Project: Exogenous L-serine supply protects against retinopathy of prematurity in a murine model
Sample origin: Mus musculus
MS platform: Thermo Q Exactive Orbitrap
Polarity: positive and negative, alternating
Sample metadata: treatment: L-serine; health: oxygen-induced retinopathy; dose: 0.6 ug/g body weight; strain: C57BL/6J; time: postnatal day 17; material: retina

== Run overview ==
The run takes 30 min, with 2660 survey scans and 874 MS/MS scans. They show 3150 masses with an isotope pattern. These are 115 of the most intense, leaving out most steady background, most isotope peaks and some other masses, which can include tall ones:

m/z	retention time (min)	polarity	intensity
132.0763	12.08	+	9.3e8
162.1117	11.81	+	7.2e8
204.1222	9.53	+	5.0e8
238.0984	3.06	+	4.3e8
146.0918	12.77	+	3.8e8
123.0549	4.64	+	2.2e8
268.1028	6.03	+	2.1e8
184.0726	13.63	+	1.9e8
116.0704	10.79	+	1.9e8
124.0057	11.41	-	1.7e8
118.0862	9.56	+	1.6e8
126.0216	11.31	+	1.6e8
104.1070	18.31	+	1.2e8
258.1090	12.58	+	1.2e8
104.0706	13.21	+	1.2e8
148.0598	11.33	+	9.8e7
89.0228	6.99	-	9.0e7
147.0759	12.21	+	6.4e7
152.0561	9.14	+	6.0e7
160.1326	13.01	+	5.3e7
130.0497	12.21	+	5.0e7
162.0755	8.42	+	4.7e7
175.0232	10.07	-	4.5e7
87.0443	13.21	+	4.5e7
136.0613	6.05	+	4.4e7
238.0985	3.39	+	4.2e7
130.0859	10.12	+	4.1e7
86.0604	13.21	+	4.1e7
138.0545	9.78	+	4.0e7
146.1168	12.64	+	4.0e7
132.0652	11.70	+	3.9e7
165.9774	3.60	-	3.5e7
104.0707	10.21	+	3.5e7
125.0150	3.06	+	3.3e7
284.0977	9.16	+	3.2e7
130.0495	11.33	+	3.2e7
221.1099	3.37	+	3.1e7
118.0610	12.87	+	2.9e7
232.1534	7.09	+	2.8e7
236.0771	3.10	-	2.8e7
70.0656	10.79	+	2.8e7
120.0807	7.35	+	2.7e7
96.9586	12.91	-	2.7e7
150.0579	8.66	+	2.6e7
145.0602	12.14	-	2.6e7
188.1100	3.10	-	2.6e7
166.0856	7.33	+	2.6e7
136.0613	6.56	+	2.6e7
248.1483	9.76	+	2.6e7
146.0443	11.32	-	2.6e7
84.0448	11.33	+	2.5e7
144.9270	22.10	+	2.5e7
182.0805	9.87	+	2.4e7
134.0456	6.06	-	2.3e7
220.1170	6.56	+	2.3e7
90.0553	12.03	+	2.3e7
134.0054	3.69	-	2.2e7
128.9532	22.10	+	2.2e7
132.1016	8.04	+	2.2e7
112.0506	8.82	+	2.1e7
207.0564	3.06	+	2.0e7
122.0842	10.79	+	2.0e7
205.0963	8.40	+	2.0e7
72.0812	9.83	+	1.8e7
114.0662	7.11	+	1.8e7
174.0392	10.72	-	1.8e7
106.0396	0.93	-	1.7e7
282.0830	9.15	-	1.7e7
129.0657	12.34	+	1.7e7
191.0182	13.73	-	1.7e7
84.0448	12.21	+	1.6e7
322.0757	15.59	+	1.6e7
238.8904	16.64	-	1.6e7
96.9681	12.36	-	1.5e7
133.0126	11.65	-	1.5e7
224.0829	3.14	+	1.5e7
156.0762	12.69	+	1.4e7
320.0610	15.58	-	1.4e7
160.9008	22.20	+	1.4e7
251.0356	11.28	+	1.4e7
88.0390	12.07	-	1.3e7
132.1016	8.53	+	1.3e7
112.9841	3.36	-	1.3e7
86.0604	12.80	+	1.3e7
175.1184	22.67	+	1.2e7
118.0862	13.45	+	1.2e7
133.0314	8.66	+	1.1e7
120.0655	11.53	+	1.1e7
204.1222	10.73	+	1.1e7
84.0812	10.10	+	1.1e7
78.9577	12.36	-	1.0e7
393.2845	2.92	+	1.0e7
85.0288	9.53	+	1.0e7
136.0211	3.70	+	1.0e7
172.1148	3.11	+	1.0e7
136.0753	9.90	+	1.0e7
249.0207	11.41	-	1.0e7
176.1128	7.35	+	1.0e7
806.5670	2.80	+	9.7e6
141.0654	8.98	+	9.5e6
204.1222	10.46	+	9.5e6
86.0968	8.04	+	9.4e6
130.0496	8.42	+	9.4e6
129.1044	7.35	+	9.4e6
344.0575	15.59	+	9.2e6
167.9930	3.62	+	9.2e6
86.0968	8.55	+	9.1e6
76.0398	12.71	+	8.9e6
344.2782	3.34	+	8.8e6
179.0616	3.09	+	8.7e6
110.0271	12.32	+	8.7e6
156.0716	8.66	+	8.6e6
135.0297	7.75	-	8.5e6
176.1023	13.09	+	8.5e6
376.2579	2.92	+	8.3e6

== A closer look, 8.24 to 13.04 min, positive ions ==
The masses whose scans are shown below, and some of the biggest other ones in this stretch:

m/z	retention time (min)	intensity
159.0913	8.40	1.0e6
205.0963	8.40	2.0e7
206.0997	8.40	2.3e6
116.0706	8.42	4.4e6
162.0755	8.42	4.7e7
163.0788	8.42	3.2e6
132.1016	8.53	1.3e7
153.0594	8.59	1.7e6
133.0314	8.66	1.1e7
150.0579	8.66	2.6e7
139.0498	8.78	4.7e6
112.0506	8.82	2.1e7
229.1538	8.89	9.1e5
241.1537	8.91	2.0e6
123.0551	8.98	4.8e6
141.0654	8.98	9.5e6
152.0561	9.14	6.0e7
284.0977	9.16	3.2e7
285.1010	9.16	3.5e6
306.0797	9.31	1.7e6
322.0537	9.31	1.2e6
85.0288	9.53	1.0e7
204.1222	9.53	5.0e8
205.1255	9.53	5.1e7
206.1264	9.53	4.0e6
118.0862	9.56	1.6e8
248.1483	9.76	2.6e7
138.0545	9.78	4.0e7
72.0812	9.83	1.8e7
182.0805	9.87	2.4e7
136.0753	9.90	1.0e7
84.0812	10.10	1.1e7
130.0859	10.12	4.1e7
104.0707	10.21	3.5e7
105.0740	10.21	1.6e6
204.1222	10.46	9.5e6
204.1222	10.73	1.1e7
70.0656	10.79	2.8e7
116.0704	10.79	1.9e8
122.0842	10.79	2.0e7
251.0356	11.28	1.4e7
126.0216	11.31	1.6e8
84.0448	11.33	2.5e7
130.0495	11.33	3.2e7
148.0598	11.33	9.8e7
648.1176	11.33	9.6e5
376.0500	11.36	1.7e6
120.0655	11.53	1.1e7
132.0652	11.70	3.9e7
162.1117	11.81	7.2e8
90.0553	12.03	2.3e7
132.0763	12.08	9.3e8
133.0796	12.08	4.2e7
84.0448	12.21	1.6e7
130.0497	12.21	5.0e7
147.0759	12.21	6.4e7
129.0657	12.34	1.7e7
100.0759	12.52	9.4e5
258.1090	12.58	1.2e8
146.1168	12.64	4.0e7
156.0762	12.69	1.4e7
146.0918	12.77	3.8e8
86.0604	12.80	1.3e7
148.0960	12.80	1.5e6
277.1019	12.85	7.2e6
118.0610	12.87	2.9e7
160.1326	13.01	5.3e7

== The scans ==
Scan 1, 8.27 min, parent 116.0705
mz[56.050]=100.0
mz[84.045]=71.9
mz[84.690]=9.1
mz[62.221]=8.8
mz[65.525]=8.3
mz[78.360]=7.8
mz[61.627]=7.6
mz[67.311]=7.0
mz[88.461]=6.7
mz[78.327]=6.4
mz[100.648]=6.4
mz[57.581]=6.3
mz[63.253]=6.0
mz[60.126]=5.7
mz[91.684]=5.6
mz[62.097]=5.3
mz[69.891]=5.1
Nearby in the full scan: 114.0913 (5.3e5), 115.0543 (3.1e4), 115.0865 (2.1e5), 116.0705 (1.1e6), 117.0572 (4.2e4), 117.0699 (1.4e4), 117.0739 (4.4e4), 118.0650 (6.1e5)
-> Ion formula probably C5H10NO2+. Possibly formed in the source. Estimated probability 0.57.
Peak assignments: 84.045 C4H6NO+ (loss of CH4O); 56.050 C3H6N+ (loss of C2H4O2)

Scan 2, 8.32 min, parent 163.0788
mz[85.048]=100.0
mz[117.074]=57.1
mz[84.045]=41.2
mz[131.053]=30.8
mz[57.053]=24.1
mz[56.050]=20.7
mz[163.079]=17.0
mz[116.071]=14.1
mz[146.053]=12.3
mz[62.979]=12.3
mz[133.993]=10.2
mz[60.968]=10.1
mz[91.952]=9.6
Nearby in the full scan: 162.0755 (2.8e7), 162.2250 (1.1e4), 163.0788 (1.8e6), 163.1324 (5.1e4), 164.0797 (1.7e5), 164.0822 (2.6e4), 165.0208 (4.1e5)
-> Composition C6H12NO4+; not identified further. What was isolated is the M+1 isotope of that ion.

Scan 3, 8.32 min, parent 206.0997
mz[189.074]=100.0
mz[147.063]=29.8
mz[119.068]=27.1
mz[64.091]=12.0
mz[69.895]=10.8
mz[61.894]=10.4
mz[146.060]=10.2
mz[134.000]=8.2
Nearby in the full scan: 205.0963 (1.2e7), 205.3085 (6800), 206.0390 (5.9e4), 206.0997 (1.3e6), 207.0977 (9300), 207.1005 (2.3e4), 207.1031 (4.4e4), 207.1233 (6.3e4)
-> Composition C11H13N2O2+; not identified further. What was isolated is the M+1 isotope of that ion.

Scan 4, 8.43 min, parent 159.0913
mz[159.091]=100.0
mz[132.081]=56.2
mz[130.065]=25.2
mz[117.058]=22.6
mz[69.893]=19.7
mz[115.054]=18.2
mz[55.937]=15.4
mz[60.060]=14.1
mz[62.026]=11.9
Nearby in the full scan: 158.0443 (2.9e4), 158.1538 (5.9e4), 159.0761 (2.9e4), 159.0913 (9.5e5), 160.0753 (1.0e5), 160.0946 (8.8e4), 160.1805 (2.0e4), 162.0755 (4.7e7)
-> C10H11N2+; most likely C10H10N2 as [M+H]+. No structure assigned. Estimated probability 0.76.
Peak assignments: 159.091 C10H11N2+ (precursor); 132.081 C9H10N+ (loss of HCN); 130.065 C9H8N+ (loss of CH3N); 117.058 C8H7N+•; 115.054 C9H7+ (loss of CH4N2)
Ranked candidates for C10H10N2 [M+H]+: 1,2,3,4-tetrahydropyrrolo[2,3-b]indole, c1ccc2c3c([nH]c2c1)NCC3: 0.14; other: 0.86

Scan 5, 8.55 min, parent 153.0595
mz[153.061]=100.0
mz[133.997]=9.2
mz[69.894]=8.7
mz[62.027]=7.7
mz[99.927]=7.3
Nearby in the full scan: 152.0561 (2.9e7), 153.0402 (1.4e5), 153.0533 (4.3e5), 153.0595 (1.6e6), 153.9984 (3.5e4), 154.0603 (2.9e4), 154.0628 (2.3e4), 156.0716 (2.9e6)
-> Ion formula probably C5H6N5O+. What was isolated is the M+1 isotope of that ion.

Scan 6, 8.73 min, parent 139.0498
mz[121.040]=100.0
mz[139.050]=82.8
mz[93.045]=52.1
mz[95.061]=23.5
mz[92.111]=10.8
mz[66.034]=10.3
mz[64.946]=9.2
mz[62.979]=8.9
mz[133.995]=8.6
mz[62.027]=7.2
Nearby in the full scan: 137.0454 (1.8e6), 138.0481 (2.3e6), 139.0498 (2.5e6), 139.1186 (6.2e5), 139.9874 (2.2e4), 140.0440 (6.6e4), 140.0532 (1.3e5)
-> [M+H]+ of C6H6N2O2, probably Urocanic acid, O=C(O)C=Cc1cnc[nH]1. Estimated probability 0.78. Likely class: Azoles.
Peak assignments: 139.050 C6H7N2O2+ (precursor); 121.040 C6H5N2O+ (loss of H2O); 95.061 C5H7N2+ (loss of CO2); 93.045 C5H5N2+ (loss of CH2O2); 66.034 C4H4N+ (loss of C2H3NO2)
Ranked candidates for C6H6N2O2 [M+H]+: Urocanic acid, O=C(O)C=Cc1cnc[nH]1: 0.78; other: 0.22

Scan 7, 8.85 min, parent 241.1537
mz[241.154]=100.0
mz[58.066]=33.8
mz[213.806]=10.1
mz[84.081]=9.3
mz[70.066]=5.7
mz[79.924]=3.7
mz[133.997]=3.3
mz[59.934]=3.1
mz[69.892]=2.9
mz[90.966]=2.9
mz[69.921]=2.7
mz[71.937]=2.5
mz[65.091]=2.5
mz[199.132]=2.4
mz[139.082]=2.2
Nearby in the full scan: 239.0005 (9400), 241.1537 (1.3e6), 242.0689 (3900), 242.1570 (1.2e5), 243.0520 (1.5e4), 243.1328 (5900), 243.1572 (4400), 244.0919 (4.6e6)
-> Ion formula probably C12H21N2O3+. Estimated probability 0.79.
Peak assignments: 241.154 C12H21N2O3+ (precursor); 84.081 C5H10N+; 70.066 C4H8N+; 58.066 C3H8N+

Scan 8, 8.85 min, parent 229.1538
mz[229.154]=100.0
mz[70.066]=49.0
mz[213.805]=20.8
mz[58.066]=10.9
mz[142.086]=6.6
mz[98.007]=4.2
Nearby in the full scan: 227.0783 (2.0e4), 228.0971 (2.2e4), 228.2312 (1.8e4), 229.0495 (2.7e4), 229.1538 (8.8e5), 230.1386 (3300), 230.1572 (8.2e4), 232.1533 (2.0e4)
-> Ion formula probably C11H21N2O3+. Estimated probability 0.64.
Peak assignments: 229.154 C11H21N2O3+ (precursor); 142.086 C7H12NO2+ (loss of C4H9NO); 70.066 C4H8N+; 58.066 C3H8N+

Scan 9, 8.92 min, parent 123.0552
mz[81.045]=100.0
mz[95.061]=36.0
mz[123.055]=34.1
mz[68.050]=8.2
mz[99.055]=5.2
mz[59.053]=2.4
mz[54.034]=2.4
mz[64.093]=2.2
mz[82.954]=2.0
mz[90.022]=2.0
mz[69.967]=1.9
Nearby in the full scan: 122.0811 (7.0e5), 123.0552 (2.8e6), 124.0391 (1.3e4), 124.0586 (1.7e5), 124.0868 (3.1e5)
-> [M+H-H2O]+ of C6H8N2O2, probably imidazole propionate, O=C(O)CCc1c[nH]cn1. Estimated probability 0.81. Likely class: Azoles.
Peak assignments: 123.055 C6H7N2O+ (precursor); 95.061 C5H7N2+ (loss of CO); 81.045 C4H5N2+ (loss of C2H2O); 68.050 C4H6N+ (loss of C2HNO)
Ranked candidates for C6H8N2O2 [M+H-H2O]+: imidazole propionate, O=C(O)CCc1c[nH]cn1: 0.81; other: 0.19

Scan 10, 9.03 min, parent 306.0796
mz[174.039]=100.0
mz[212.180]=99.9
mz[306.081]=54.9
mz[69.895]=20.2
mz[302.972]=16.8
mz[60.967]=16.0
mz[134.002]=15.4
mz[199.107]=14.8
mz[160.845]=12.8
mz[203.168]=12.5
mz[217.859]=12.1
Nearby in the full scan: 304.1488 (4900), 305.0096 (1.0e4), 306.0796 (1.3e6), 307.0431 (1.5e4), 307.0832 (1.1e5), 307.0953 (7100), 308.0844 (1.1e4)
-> Composition C10H13N5NaO5+; not identified further. This ion alone may not settle the call. Much of the strong signal is not assigned to this ion.

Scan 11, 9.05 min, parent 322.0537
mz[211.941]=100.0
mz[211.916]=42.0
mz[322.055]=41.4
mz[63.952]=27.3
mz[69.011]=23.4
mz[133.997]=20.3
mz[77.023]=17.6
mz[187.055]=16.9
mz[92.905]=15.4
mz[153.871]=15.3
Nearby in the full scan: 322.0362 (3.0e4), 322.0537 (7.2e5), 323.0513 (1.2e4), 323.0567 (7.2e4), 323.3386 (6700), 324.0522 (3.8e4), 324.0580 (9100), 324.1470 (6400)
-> Likely inorganic or metal-containing ion. Estimated probability 0.65.

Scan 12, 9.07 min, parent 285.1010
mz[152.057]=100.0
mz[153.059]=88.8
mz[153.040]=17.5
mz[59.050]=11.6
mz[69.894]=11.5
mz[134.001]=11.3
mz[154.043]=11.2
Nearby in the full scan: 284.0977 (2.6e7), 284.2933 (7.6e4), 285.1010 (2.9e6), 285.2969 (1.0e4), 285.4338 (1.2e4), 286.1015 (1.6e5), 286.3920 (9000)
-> Composition C10H14N5O5+; not identified further. What was isolated is the M+1 isotope of that ion.

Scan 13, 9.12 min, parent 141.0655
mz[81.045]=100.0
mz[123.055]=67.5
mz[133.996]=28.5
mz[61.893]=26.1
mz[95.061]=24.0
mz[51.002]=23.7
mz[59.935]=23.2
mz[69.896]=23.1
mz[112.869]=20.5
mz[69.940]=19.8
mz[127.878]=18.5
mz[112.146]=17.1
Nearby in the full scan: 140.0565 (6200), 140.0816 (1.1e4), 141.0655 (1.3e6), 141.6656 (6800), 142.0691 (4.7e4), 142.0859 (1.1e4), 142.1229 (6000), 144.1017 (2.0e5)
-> This mass peaks at the same time as that of scan 9, and together they fit one molecule, C6H8N2O2, as [M+H-H2O]+ there and [M+H]+ here. The ion is then C6H9N2O2+.

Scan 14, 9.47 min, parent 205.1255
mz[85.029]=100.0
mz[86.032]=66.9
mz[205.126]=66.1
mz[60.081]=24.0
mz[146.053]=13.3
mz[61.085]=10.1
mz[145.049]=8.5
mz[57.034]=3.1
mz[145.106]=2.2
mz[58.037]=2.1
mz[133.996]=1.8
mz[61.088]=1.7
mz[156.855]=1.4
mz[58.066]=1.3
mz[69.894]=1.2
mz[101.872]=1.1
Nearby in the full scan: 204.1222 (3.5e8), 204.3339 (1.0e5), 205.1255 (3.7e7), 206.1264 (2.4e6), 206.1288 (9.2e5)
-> Composition C9H18NO4+; not identified further. Estimated probability 0.98. Likely class: Carboxylic acids and derivatives. What was isolated is the M+1 isotope of that ion.

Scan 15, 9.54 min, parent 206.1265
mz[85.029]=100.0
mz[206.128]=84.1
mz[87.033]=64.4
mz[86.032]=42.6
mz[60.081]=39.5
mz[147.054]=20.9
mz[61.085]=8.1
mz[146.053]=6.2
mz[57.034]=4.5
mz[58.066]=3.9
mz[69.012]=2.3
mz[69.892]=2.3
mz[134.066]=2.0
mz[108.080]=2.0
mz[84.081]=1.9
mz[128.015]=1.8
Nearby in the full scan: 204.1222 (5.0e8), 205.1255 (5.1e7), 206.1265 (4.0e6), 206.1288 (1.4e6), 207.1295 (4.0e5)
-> Precursor loses C3H9N to 147.054.

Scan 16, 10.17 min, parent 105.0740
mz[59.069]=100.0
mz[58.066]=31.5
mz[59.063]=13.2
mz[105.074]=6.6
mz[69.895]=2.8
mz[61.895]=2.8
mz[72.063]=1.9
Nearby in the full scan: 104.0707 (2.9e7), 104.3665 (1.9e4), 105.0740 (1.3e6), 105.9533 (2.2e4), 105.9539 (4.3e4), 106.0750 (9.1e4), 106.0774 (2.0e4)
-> Precursor loses CH2O2 to 59.069.

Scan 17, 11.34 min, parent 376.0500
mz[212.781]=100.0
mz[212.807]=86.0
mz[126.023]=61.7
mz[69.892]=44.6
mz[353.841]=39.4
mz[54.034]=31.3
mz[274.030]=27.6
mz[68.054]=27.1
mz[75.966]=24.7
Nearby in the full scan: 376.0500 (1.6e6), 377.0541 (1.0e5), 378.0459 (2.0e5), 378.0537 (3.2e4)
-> Likely inorganic or metal-containing ion. Estimated probability 0.65.

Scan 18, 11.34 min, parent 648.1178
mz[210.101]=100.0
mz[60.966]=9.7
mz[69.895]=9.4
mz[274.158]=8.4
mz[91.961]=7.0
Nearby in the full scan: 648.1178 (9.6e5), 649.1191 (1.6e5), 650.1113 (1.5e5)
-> Candidate ion formulas, none certain: C39H23NO7P+, score 0.22; C20H32N3O17P2+, score 0.09.

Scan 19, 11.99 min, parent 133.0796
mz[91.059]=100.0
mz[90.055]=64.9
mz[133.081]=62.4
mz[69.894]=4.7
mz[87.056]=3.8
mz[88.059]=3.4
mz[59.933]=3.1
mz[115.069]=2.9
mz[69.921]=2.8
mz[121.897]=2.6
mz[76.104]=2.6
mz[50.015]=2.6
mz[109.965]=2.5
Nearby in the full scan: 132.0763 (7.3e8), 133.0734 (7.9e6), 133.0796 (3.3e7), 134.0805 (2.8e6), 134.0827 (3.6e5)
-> Composition C4H10N3O2+; not identified further. What was isolated is the M+1 isotope of that ion.

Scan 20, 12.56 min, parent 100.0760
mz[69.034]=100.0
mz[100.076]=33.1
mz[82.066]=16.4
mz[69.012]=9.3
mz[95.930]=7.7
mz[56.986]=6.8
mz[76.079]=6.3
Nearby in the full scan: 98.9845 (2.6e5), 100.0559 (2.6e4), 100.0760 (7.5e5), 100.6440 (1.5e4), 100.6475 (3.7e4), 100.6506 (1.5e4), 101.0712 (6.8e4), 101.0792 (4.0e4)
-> Precursor loses H2O to 82.066, CH5N to 69.034.

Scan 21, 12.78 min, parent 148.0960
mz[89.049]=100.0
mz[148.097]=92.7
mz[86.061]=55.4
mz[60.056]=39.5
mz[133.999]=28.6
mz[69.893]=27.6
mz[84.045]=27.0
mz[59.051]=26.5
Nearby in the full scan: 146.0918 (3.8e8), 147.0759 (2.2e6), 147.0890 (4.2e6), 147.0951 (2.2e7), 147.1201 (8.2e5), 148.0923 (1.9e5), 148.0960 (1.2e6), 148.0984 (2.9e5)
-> Ion formula probably C6H14NO3+.

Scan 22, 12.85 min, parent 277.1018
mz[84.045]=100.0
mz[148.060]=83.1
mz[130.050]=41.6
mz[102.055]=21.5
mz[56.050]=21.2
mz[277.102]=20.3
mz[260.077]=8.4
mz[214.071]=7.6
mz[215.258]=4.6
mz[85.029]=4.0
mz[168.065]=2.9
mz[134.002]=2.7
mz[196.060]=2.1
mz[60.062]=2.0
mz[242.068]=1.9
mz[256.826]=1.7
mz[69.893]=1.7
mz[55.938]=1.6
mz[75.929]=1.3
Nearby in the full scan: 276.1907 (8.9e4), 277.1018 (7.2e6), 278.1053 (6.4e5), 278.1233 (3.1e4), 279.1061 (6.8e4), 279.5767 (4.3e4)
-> Neutral formula C10H16N2O7 ([M+H]+); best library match .gamma.-Glutamyl-L-glutamic Acid, SMILES NC(CCC(=O)NC(CCC(=O)O)C(=O)O)C(=O)O. Belongs to Carboxylic acids and derivatives.
Peak assignments: 277.102 C10H17N2O7+ (precursor); 260.077 C10H14NO7+ (loss of NH3); 214.071 C9H12NO5+ (loss of CH5NO2); 196.060 C9H10NO4+; 168.065 C8H10NO3+; 148.060 C5H10NO4+; 130.050 C5H8NO3+; 102.055 C4H8NO2+; 85.029 C4H5O2+; 84.045 C4H6NO+; 56.050 C3H6N+

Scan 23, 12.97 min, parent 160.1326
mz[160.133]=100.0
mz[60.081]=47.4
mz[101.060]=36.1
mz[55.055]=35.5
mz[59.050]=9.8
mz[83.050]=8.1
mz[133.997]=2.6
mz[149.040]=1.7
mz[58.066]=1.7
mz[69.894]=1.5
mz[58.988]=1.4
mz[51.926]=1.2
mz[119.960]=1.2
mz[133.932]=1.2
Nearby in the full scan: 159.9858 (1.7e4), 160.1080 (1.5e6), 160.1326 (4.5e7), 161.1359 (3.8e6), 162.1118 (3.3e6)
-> Composition C8H18NO2+; not identified further. Estimated probability 1.00.
Peak assignments: 160.133 C8H18NO2+ (precursor); 101.060 C5H9O2+ (loss of C3H9N); 83.050 C5H7O+; 60.081 C3H10N+; 59.050 C3H7O+; 55.055 C4H7+

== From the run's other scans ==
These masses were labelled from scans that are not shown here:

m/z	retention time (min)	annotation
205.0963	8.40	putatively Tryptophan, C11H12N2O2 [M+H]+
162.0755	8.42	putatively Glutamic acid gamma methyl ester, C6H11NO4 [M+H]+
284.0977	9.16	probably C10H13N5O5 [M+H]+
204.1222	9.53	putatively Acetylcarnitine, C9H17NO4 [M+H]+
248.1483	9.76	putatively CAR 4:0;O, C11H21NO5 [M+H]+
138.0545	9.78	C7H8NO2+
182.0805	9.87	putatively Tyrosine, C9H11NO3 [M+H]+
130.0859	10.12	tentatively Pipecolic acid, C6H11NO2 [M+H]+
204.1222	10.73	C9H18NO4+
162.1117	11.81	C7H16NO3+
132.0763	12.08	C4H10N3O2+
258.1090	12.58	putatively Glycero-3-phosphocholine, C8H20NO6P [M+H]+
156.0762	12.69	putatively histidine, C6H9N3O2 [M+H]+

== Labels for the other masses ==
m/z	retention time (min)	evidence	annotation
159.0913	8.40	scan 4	probably C10H10N2 [M+H]+
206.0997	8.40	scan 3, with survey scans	probably an isotope peak of 205.0963
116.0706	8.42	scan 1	tentatively C5H10NO2+
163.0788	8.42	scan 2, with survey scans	probably an isotope peak of 162.0755
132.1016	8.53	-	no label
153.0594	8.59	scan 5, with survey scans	probably an isotope peak of 150.0579
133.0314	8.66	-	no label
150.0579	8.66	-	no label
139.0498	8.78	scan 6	likely Urocanic acid, C6H6N2O2 [M+H]+
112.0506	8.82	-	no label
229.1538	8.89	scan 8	tentatively C11H21N2O3+
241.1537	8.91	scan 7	tentatively C12H21N2O3+
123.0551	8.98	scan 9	likely imidazole propionate, C6H8N2O2 [M+H-H2O]+
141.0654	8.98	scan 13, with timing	probably [M+H]+ of the molecule that gives 123.0551 (likely imidazole propionate)
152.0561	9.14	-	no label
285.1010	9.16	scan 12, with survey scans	probably an isotope peak of 284.0977
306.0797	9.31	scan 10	probably C10H13N5NaO5+ (the spectrum may be mixed)
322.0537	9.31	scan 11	probably an inorganic or metal-containing ion
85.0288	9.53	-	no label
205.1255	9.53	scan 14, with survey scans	probably an isotope peak of 204.1222
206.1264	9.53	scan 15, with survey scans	probably an isotope peak of 204.1222
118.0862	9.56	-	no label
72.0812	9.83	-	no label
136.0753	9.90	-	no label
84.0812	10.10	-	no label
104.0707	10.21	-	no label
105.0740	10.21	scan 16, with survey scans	probably an isotope peak of 104.0707
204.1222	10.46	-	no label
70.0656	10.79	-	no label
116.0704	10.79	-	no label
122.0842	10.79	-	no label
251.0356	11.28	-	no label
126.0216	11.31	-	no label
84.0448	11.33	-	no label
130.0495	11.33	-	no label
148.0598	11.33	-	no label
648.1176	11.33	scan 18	no label
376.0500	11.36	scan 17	probably an inorganic or metal-containing ion
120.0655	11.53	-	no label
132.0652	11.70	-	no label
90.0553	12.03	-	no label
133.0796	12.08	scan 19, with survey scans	probably an isotope peak of 132.0763
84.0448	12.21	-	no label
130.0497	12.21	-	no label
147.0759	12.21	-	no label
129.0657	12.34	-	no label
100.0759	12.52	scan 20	no label
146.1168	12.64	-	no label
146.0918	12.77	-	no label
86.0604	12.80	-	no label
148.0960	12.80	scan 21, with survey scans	probably an isotope peak of 146.0918, and not the ion that its scan alone suggests
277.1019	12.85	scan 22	putatively .gamma.-Glutamyl-L-glutamic Acid, C10H16N2O7 [M+H]+
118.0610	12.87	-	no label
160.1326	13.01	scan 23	C8H18NO2+

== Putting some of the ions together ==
- At 8.98 min, 2 masses probably come from one molecule, likely imidazole propionate (C6H8N2O2): 123.0551 [M+H-H2O]+ and 141.0654 [M+H]+.